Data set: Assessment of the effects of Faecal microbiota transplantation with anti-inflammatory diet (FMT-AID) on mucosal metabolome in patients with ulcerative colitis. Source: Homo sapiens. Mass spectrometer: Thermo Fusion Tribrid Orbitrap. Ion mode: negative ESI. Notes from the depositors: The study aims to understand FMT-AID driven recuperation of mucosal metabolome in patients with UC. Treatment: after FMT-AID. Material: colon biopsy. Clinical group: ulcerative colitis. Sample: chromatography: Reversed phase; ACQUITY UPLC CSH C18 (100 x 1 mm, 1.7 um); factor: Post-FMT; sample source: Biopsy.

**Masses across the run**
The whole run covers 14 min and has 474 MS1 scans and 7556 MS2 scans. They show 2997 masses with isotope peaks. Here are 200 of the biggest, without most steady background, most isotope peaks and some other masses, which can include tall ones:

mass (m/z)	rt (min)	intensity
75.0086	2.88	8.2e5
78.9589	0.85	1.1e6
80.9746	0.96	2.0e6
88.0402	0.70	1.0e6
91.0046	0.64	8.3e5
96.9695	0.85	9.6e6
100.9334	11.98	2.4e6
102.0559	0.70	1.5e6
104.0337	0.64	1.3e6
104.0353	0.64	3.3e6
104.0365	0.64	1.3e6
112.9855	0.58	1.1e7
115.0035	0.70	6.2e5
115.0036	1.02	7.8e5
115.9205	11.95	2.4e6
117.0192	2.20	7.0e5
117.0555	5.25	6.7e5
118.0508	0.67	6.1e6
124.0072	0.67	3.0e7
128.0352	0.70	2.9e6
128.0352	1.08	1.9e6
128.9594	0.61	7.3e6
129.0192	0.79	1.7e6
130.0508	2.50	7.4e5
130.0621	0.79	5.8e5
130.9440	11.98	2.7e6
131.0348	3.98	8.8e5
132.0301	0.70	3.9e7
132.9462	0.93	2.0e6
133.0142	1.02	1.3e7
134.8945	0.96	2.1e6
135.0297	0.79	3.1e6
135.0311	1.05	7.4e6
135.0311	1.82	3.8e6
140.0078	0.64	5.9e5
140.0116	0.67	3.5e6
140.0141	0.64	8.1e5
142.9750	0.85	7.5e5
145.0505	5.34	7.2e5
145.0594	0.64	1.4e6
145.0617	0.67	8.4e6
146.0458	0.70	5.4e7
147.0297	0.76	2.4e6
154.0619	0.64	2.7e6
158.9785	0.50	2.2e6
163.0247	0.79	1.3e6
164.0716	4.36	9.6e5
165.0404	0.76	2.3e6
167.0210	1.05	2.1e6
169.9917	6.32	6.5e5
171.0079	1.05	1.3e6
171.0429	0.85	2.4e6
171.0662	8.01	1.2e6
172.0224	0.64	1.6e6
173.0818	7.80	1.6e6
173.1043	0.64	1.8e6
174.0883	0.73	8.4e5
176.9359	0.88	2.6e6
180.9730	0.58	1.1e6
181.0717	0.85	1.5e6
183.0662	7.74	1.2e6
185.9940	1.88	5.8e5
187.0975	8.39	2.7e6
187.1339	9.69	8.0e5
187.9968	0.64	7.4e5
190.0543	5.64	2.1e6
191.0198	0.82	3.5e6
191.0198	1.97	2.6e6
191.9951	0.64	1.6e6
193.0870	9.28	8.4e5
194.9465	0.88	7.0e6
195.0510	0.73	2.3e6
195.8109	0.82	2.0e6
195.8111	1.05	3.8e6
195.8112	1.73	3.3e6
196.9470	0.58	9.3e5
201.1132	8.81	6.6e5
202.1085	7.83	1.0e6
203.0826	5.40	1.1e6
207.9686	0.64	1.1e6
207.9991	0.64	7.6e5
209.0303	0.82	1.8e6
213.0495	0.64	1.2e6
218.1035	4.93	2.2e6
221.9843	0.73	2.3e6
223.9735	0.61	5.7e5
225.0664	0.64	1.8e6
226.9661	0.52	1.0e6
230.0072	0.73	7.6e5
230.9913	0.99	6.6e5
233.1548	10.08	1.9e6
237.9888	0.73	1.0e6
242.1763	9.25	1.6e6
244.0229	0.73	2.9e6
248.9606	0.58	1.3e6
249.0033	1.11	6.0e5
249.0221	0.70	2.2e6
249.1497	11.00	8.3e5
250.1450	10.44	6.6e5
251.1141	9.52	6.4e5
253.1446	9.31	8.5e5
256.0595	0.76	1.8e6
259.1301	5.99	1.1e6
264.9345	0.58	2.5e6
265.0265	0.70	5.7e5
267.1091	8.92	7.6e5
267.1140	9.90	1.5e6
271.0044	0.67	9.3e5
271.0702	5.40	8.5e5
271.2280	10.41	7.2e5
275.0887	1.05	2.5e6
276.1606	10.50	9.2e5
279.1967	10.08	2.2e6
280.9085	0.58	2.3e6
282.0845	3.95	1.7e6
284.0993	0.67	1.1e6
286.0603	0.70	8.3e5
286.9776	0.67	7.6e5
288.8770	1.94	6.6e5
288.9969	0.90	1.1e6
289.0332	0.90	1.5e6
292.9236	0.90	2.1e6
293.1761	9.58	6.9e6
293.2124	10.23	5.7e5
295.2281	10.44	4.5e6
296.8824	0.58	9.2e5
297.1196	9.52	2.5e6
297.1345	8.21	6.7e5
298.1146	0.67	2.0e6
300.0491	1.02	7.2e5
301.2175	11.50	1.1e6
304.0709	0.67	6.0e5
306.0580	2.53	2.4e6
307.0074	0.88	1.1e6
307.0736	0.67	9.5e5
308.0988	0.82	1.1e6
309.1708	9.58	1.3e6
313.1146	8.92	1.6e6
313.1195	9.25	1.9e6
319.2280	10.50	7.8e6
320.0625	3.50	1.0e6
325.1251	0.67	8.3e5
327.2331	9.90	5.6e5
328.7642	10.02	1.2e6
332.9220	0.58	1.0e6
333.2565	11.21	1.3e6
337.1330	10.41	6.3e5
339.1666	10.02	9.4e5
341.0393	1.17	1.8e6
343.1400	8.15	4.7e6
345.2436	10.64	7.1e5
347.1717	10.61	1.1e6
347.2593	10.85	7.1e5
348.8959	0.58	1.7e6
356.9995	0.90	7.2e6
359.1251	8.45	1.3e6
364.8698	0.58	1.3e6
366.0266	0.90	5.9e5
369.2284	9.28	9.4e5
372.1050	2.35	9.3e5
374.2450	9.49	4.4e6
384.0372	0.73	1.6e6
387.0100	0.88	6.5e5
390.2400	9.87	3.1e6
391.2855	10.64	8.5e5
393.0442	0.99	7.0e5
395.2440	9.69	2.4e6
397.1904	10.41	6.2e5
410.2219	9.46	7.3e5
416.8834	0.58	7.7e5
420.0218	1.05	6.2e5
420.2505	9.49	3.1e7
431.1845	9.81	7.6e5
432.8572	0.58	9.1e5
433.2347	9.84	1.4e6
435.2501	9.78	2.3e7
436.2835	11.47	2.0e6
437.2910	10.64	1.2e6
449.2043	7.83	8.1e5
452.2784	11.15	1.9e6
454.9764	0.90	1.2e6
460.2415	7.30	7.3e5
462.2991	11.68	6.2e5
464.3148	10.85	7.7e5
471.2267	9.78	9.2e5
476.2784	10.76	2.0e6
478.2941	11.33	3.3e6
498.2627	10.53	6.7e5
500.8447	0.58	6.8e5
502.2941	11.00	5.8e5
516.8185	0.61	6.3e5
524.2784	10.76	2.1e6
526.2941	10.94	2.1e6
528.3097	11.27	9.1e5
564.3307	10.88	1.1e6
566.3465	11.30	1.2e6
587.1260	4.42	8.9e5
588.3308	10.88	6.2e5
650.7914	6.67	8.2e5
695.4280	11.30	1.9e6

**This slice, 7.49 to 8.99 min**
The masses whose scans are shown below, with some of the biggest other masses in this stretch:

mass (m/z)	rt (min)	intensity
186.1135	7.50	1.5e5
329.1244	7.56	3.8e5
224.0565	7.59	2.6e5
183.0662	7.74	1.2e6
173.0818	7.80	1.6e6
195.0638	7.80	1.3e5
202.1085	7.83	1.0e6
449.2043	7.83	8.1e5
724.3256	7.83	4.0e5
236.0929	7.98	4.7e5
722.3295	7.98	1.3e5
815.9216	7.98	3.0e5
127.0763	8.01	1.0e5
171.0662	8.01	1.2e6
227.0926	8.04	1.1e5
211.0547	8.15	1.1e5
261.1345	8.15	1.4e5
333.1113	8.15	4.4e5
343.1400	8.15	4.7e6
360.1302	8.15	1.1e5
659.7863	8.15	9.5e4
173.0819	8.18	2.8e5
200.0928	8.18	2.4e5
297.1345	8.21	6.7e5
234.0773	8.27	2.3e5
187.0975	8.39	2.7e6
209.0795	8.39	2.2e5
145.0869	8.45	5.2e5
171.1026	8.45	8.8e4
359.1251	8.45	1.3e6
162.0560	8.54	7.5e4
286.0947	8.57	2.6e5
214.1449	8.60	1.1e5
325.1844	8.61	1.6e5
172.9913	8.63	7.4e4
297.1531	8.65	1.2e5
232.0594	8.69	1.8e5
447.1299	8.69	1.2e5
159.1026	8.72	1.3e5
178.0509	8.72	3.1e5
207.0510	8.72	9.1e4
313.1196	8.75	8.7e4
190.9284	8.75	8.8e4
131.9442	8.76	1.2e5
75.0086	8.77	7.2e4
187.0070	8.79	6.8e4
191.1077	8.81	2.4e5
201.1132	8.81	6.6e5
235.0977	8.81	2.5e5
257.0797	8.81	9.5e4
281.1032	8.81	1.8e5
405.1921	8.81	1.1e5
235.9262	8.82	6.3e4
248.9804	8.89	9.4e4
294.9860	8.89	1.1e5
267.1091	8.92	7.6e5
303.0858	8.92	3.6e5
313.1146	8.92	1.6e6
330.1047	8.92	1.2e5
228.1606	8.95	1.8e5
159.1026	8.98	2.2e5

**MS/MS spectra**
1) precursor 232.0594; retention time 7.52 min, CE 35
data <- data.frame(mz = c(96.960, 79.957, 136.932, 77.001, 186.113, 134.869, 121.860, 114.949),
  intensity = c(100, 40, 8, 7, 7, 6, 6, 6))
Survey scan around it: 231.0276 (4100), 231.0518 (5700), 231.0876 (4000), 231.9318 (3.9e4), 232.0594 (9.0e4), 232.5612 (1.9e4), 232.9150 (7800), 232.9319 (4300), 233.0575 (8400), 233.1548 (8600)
Likely inorganic or metal-containing ion. (p = 0.80)

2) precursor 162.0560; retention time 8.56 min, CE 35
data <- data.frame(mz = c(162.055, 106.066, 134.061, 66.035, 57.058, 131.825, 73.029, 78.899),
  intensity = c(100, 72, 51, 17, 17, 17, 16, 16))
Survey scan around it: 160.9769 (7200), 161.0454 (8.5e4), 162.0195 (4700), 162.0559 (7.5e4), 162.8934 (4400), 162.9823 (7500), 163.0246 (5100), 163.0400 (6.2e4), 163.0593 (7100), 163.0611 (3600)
C9H8NO2-; most likely C9H9NO2 as [M-H]-. No structure assigned. (p = 0.74).
Fragment ions: 66.035 C4H4N- (C5H4O2 lost); 73.029 C3H5O2- (C6H3N lost); 106.066 C7H8N- (C2O2 lost); 134.061 C8H8NO- (CO lost); 162.055 precursor

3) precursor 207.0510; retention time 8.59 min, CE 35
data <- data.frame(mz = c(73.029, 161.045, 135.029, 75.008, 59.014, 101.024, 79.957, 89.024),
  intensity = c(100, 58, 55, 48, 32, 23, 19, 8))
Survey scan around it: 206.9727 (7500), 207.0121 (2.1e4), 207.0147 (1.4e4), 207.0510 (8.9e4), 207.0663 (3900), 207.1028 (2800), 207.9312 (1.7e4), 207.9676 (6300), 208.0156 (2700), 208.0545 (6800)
Composition C7H11O7-; not identified further. (p = 1.00).
Fragment ions: 59.014 C2H3O2-; 73.029 C3H5O2-; 75.008 C2H3O3-; 89.024 C3H5O3-; 101.024 C4H5O3-; 135.029 C4H7O5- (C3H4O2 lost); 161.045 C6H9O5- (CH2O2 lost)

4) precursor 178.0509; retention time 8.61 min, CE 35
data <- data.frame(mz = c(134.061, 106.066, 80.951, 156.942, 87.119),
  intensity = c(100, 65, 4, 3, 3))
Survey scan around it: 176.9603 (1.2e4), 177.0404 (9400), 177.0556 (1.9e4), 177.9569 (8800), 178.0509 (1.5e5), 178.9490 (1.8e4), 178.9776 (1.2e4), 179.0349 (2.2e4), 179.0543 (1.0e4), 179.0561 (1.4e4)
C9H8NO3-; most likely C9H9NO3 as [M-H]-. No structure assigned. (p = 0.89).
Fragment ions: 106.066 C7H8N- (C2O3 lost); 134.061 C8H8NO- (CO2 lost)

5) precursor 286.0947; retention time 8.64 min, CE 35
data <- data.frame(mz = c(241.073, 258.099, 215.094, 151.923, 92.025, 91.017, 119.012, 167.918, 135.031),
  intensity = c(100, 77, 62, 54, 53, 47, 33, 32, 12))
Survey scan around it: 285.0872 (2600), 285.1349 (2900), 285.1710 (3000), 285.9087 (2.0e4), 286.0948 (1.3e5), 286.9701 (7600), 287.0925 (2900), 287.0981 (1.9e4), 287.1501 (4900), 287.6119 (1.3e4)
The ion is best explained as C13H12N5O3-.
Fragment ions: 91.017 C4HN3-•; 92.025 C4H2N3-; 135.031 C5H3N4O-; 215.094 C11H11N4O- (C2HNO2 lost); 241.073 C12H9N4O2- (CH3NO lost); 258.099 C12H12N5O2- (CO lost)

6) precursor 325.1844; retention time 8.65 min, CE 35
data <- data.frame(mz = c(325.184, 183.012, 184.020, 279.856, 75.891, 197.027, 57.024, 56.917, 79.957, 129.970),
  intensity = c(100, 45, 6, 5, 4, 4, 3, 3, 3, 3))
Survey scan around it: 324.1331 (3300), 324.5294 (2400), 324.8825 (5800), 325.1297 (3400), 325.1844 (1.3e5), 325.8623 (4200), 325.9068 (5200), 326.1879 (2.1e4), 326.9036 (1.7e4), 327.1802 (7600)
C18H29O3S-; most likely C18H30O3S as [M-H]-. No structure assigned. (p = 0.97). Likely class: Benzene and substituted derivatives.
Ranked candidates for C18H30O3S [M-H]-: 4-dodecan-3-ylbenzenesulfonic acid, CCCCCCCCCC(CC)c1ccc(S(=O)(=O)O)cc1 18%; 4-dodecan-2-ylbenzenesulfonic acid, CCCCCCCCCCC(C)c1ccc(S(=O)(=O)O)cc1 10%; Dodecylbenzenesulfonic acid, CCCCCCCCCCCCc1ccc(S(=O)(=O)O)cc1 8%; 4-dodecan-4-ylbenzenesulfonic acid, CCCCCCCCC(CCC)c1ccc(S(=O)(=O)O)cc1 3%; something else 61%
Fragment ions: 183.012 C8H7O3S-; 184.020 C8H8O3S-•; 197.027 C9H9O3S-; 325.184 precursor

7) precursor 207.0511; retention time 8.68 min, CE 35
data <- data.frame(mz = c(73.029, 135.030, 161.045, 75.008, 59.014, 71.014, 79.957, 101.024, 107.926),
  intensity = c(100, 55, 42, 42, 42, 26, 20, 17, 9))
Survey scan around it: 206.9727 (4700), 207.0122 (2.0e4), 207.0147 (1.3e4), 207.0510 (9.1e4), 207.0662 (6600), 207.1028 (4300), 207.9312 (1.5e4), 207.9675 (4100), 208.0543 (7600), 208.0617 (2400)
Composition C7H11O7-; not identified further. (p = 1.00). Likely class: Organooxygen compounds.
Fragment ions: 59.014 C2H3O2-; 71.014 C3H3O2-; 73.029 C3H5O2-; 75.008 C2H3O3-; 101.024 C4H5O3-; 135.030 C4H7O5- (C3H4O2 lost); 161.045 C6H9O5- (CH2O2 lost)

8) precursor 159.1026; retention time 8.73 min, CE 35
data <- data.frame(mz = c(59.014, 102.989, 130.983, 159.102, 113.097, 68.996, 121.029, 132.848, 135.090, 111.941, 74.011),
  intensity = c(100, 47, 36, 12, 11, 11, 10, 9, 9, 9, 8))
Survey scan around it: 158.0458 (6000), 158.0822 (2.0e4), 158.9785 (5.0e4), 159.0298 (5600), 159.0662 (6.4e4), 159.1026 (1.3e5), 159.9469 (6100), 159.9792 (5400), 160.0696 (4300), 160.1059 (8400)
Composition C8H15O3-; not identified further. (p = 0.98).
Fragment ions: 59.014 C2H3O2-; 113.097 C7H13O- (CH2O2 lost); 159.102 precursor

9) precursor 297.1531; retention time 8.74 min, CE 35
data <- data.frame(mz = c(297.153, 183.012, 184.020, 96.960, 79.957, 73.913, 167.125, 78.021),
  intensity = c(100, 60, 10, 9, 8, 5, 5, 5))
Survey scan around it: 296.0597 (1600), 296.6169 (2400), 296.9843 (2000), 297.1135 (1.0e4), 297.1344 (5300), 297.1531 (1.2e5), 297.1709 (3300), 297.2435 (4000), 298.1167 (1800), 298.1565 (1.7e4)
C16H25O3S-; most likely C16H26O3S as [M-H]-. No structure assigned. (p = 0.96). Likely class: Benzene and substituted derivatives.
Ranked candidates for C16H26O3S [M-H]-: 4-decan-3-ylbenzenesulfonic acid, CCCCCCCC(CC)c1ccc(S(=O)(=O)O)cc1 18%; 4-decan-2-ylbenzenesulfonic acid, CCCCCCCCC(C)c1ccc(S(=O)(=O)O)cc1 7%; 4-decylbenzenesulfonic acid, CCCCCCCCCCc1ccc(S(=O)(=O)O)cc1 5%; 4-decan-5-ylbenzenesulfonic acid, CCCCCC(CCCC)c1ccc(S(=O)(=O)O)cc1 4%; C10-LAS, CCCCCCC(CCC)c1ccc(S(=O)(=O)O)cc1 4%; something else 62%
Fragment ions: 183.012 C8H7O3S-; 184.020 C8H8O3S-•; 297.153 precursor

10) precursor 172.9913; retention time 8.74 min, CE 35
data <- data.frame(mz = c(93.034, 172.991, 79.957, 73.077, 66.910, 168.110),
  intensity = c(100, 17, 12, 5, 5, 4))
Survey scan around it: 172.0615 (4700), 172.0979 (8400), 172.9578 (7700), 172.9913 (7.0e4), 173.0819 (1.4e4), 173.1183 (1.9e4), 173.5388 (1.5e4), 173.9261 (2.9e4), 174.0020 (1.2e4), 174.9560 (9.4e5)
C6H5O4S-; most likely C6H6O4S as [M-H]-. No structure assigned. (p = 0.78).
Ranked candidates for C6H6O4S [M-H]-: O-phenolsulfonic acid, O=S(=O)(O)c1ccccc1O 14%; Phenylsulfate, O=S(=O)(O)Oc1ccccc1 10%; Phenolsulfonic acid, O=S(=O)(O)c1ccc(O)cc1 8%; m-Phenolsulfonic acid, O=S(=O)(O)c1cccc(O)c1 8%; something else 60%
Fragment ions: 93.034 C6H5O- (SO3 lost); 172.991 precursor

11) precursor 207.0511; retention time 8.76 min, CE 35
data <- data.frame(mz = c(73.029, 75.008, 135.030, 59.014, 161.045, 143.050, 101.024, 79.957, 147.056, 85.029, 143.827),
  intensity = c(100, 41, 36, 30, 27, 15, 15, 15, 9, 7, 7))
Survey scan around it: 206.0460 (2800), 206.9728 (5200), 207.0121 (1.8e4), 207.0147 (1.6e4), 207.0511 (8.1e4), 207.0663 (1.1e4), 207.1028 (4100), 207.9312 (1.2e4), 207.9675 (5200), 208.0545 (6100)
Composition C7H11O7-; not identified further. (p = 1.00). Likely class: Organooxygen compounds.
Fragment ions: 59.014 C2H3O2-; 73.029 C3H5O2-; 75.008 C2H3O3-; 85.029 C4H5O2-; 101.024 C4H5O3-; 135.030 C4H7O5- (C3H4O2 lost); 161.045 C6H9O5- (CH2O2 lost)

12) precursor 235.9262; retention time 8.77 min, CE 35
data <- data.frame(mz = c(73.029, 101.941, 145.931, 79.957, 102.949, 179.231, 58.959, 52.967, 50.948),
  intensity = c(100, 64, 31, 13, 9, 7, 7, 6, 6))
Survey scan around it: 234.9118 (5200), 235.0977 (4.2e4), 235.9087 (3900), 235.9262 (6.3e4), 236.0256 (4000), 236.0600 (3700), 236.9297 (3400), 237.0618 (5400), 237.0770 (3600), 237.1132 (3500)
Likely inorganic or metal-containing ion. (p = 0.80)

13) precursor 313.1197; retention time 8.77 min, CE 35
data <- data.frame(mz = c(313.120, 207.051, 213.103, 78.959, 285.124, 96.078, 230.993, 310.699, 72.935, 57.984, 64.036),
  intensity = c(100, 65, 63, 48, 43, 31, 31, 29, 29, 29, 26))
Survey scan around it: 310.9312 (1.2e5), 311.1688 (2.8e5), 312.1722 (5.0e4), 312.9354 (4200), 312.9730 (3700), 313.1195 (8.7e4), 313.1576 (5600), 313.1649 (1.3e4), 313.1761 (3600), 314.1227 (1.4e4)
Composition C17H17N2O4-; not identified further. This scan alone may not settle the call.

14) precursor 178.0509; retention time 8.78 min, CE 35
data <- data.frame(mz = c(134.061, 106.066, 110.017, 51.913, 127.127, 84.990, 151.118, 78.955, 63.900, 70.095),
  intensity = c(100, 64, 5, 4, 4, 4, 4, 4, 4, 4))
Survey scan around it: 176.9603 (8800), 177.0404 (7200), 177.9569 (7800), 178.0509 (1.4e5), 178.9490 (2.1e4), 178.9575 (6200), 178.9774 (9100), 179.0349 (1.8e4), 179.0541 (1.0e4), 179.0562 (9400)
C9H8NO3-; most likely C9H9NO3 as [M-H]-. No structure assigned. (p = 0.91).
Fragment ions: 106.066 C7H8N- (C2O3 lost); 134.061 C8H8NO- (CO2 lost)

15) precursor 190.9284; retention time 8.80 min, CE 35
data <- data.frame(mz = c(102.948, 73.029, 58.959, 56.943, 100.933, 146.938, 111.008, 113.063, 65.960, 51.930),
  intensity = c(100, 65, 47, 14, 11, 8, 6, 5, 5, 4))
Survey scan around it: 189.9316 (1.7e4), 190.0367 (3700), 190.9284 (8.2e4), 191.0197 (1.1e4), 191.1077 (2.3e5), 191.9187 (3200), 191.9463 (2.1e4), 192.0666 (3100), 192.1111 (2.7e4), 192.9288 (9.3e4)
Likely inorganic or metal-containing ion. (p = 0.80) The spectrum may be mixed.

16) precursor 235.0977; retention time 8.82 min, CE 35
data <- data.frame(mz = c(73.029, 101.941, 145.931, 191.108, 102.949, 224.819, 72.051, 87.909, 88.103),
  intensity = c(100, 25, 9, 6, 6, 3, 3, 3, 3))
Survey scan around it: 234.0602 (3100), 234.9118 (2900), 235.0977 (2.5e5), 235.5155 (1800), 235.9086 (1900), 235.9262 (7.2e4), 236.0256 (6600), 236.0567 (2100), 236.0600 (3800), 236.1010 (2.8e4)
Tentatively Ibuprofen carboxy acid, CC(Cc1ccc(C(C)C(=O)O)cc1)C(=O)O or a related isomer (C13H16O4, [M-H]-). (p = 0.65).
Ranked candidates for C13H16O4 [M-H]-: Ibuprofen carboxy acid, CC(Cc1ccc(C(C)C(=O)O)cc1)C(=O)O 35%; something else 65%
Fragment ions: 73.029 C3H5O2-; 191.108 C12H15O2- (CO2 lost)

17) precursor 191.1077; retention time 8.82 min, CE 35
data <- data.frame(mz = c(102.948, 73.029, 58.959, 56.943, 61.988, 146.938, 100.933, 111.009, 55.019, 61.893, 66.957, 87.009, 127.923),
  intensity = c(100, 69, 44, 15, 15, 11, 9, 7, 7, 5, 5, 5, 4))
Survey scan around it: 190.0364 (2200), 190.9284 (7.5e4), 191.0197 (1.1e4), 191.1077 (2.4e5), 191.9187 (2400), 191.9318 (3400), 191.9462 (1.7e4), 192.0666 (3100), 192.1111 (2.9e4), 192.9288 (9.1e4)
Ion formula probably C12H15O2-. Much of the strong signal is not assigned to this ion.

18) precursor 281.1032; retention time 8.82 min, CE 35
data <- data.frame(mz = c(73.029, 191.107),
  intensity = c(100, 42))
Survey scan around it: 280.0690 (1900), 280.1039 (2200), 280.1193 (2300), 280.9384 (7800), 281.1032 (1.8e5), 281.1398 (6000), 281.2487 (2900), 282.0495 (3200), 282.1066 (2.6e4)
Comes out with scan 16, and the two masses fit one molecule, C13H16O4, as [M-H]- there and [M+HCOO]- here. So this ion is probably C14H17O6-.
Fragment ions: 73.029 C3H5O2-; 191.107 C12H15O2- (C2H2O4 lost)

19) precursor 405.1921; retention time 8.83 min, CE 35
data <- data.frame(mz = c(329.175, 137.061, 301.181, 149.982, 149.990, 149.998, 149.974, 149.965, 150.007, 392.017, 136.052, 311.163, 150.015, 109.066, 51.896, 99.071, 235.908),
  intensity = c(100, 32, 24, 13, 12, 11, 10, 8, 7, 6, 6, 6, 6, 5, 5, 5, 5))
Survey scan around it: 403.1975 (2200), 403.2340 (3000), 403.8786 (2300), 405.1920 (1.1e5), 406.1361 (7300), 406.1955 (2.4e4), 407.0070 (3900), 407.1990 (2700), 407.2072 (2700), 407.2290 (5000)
Composition C22H29O7-; not identified further. (p = 1.00). Likely class: Steroids and steroid derivatives.
Ranked candidates for C21H28O5 [M+HCOO]-: Cortisone, CC12CCC(=O)C=C1CCC1C2C(=O)CC2(C)C1CCC2(O)C(=O)CO 39%; CC12C(=O)CC(=O)C=C1CCC1C2CCC2(C)C1CCC2(O)C(=O)CO 19%; CC12C(=O)C=CCC1CCC1C2C(=O)CC2(C)C1CCC2(O)C(=O)CO 7%; something else 35%
Fragment ions: 109.066 C7H9O-; 137.061 C8H9O2-; 301.181 C19H25O3-; 329.175 C20H25O4- (C2H4O3 lost)

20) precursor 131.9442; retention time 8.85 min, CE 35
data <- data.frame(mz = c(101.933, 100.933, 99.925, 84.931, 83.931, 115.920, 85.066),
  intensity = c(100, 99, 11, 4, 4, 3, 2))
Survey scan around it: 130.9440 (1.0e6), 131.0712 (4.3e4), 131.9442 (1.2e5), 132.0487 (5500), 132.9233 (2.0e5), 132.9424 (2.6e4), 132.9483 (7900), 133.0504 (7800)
Likely inorganic or metal-containing ion. (p = 0.80)

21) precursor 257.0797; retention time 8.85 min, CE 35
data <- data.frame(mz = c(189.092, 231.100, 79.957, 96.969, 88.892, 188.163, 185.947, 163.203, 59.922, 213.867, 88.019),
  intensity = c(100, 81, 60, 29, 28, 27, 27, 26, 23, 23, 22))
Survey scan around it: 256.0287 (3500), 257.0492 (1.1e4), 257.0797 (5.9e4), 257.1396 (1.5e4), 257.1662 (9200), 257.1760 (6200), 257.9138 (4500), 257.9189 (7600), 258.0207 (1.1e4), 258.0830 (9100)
Appears at about the same time as scan 16, and the two masses fit one molecule, C13H16O4, as [M-H]- there and [M+Na-2H]- here. The ion is then C13H14NaO4-.

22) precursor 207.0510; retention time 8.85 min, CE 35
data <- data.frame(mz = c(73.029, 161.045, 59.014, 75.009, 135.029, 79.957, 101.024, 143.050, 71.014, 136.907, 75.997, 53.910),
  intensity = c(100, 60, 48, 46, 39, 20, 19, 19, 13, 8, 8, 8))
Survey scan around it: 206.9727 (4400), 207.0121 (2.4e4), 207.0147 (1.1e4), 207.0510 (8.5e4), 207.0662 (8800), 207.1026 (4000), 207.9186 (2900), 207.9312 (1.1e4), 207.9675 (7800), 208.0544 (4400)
Composition C7H11O7-; not identified further. (p = 1.00). Likely class: Organooxygen compounds.
Fragment ions: 59.014 C2H3O2-; 71.014 C3H3O2-; 73.029 C3H5O2-; 75.009 C2H3O3-; 101.024 C4H5O3-; 135.029 C4H7O5- (C3H4O2 lost); 161.045 C6H9O5- (CH2O2 lost)

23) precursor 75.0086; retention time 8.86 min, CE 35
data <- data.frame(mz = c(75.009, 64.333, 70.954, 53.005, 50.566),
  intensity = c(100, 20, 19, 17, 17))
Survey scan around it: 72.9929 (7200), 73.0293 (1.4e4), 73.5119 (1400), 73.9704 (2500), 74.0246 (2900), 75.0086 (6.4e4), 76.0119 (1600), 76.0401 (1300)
Composition C2H3O3-; not identified further. May be an in-source fragment.

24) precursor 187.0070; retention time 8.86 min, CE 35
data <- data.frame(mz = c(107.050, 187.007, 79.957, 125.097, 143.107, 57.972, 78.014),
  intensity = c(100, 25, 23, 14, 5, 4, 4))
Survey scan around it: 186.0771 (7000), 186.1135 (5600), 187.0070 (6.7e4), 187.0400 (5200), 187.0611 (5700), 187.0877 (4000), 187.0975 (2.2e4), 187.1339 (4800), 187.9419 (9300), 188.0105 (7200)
C7H7O4S-; most likely C7H8O4S as [M-H]-. No structure assigned. (p = 0.97).
Ranked candidates for C7H8O4S [M-H]-: p-Cresol sulfate, Cc1ccc(OS(=O)(=O)O)cc1 8%; o-cresol sulfate, Cc1ccccc1OS(=O)(=O)O 8%; 1-methyl-4-oxocyclohexa-2,5-diene-1-sulfonic acid, CC1(S(=O)(=O)O)C=CC(=O)C=C1 6%; 3-prop-2-enylfuran-2-sulfonic acid, C=CCc1ccoc1S(=O)(=O)O 5%; 4-methyl-5-oxocyclohexa-1,3-diene-1-sulfonic acid, CC1=CC=C(S(=O)(=O)O)CC1=O 5%; something else 68%
Fragment ions: 107.050 C7H7O- (SO3 lost); 187.007 precursor

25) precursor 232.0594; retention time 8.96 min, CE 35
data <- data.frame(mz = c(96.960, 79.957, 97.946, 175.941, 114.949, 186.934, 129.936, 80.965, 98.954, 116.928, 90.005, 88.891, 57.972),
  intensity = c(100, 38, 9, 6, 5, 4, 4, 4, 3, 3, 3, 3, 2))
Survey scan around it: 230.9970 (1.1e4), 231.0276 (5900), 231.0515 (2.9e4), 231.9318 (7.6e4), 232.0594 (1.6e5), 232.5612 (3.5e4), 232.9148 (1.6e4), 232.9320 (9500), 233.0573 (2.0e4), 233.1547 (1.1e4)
Likely inorganic or metal-containing ion. (p = 0.80)

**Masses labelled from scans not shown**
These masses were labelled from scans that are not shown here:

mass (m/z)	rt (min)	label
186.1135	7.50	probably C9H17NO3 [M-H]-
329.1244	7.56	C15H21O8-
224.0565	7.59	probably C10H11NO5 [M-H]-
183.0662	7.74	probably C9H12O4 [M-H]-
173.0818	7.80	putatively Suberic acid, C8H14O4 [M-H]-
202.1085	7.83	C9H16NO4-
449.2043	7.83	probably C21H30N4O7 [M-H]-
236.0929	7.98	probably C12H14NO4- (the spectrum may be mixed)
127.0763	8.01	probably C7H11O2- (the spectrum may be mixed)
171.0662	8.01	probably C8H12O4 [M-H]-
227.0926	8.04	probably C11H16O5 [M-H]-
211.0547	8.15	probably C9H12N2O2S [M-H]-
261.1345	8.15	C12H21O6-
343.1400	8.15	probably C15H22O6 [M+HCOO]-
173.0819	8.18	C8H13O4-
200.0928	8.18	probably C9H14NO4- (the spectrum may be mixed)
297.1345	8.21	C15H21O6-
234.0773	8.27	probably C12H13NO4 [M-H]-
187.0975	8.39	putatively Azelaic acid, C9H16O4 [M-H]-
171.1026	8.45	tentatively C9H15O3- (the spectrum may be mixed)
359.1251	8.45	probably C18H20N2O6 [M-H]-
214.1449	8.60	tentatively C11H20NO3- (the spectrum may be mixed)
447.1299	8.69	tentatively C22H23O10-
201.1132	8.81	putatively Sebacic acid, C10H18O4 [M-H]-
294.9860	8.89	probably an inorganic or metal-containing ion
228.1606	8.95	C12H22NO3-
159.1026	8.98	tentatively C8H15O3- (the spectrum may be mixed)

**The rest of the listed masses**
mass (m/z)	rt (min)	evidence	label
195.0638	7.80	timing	probably [M+Na-2H]- of the molecule that gives 173.0818 (putatively Suberic acid)
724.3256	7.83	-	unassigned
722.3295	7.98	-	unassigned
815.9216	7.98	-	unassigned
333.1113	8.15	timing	probably [M+Cl]- of the molecule that gives 343.1400 (C15H22O6)
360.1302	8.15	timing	probably [M+NO3]- of the molecule that gives 343.1400 (C15H22O6)
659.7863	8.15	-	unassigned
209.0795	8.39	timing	probably [M+Na-2H]- of the molecule that gives 187.0975 (putatively Azelaic acid)
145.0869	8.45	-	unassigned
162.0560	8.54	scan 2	probably C9H9NO2 [M-H]-
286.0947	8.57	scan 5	C13H12N5O3-
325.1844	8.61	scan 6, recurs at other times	probably C18H30O3S [M-H]- (perhaps background, or a peak's tail)
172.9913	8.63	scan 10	probably C6H6O4S [M-H]-
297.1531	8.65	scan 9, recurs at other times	probably C16H26O3S [M-H]- (perhaps background, or a peak's tail)
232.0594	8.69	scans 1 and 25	probably an inorganic or metal-containing ion
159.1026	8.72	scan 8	C8H15O3-
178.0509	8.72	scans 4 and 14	probably C9H9NO3 [M-H]-
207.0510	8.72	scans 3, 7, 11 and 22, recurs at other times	C7H11O7- (perhaps background, or a peak's tail)
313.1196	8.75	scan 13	probably C17H17N2O4-
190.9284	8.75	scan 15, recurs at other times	probably an inorganic or metal-containing ion (perhaps background, or a peak's tail)
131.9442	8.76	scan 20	probably an inorganic or metal-containing ion
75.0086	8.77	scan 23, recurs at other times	probably C2H3O3- (perhaps background, or a peak's tail)
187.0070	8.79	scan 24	probably C7H8O4S [M-H]-
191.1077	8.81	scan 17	tentatively C12H15O2- (the spectrum may be mixed)
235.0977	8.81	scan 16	tentatively Ibuprofen carboxy acid or an isomer, C13H16O4 [M-H]-
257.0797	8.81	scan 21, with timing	probably [M+Na-2H]- of the molecule that gives 235.0977 (tentatively Ibuprofen carboxy acid or an isomer)
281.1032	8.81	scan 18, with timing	probably [M+HCOO]- of the molecule that gives 235.0977 (tentatively Ibuprofen carboxy acid or an isomer)
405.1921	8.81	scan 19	C22H29O7-
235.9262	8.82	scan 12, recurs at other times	probably an inorganic or metal-containing ion (perhaps background, or a peak's tail)
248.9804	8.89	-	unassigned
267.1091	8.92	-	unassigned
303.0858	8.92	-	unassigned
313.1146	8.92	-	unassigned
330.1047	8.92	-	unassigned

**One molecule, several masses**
- At 7.80 min, 2 masses probably come from one molecule, putatively Suberic acid (C8H14O4): 173.0818 [M-H]- and 195.0638 [M+Na-2H]-.
- At 8.15 min, 3 masses probably come from one molecule, C15H22O6: 343.1400 [M+HCOO]-, 333.1113 [M+Cl]- and 360.1302 [M+NO3]-.
- At 8.39 min, 2 masses probably come from one molecule, putatively Azelaic acid (C9H16O4): 187.0975 [M-H]- and 209.0795 [M+Na-2H]-.
- At 8.81 min, 3 masses probably come from one molecule, tentatively Ibuprofen carboxy acid or an isomer (C13H16O4): 235.0977 [M-H]-, 281.1032 [M+HCOO]- and 257.0797 [M+Na-2H]-.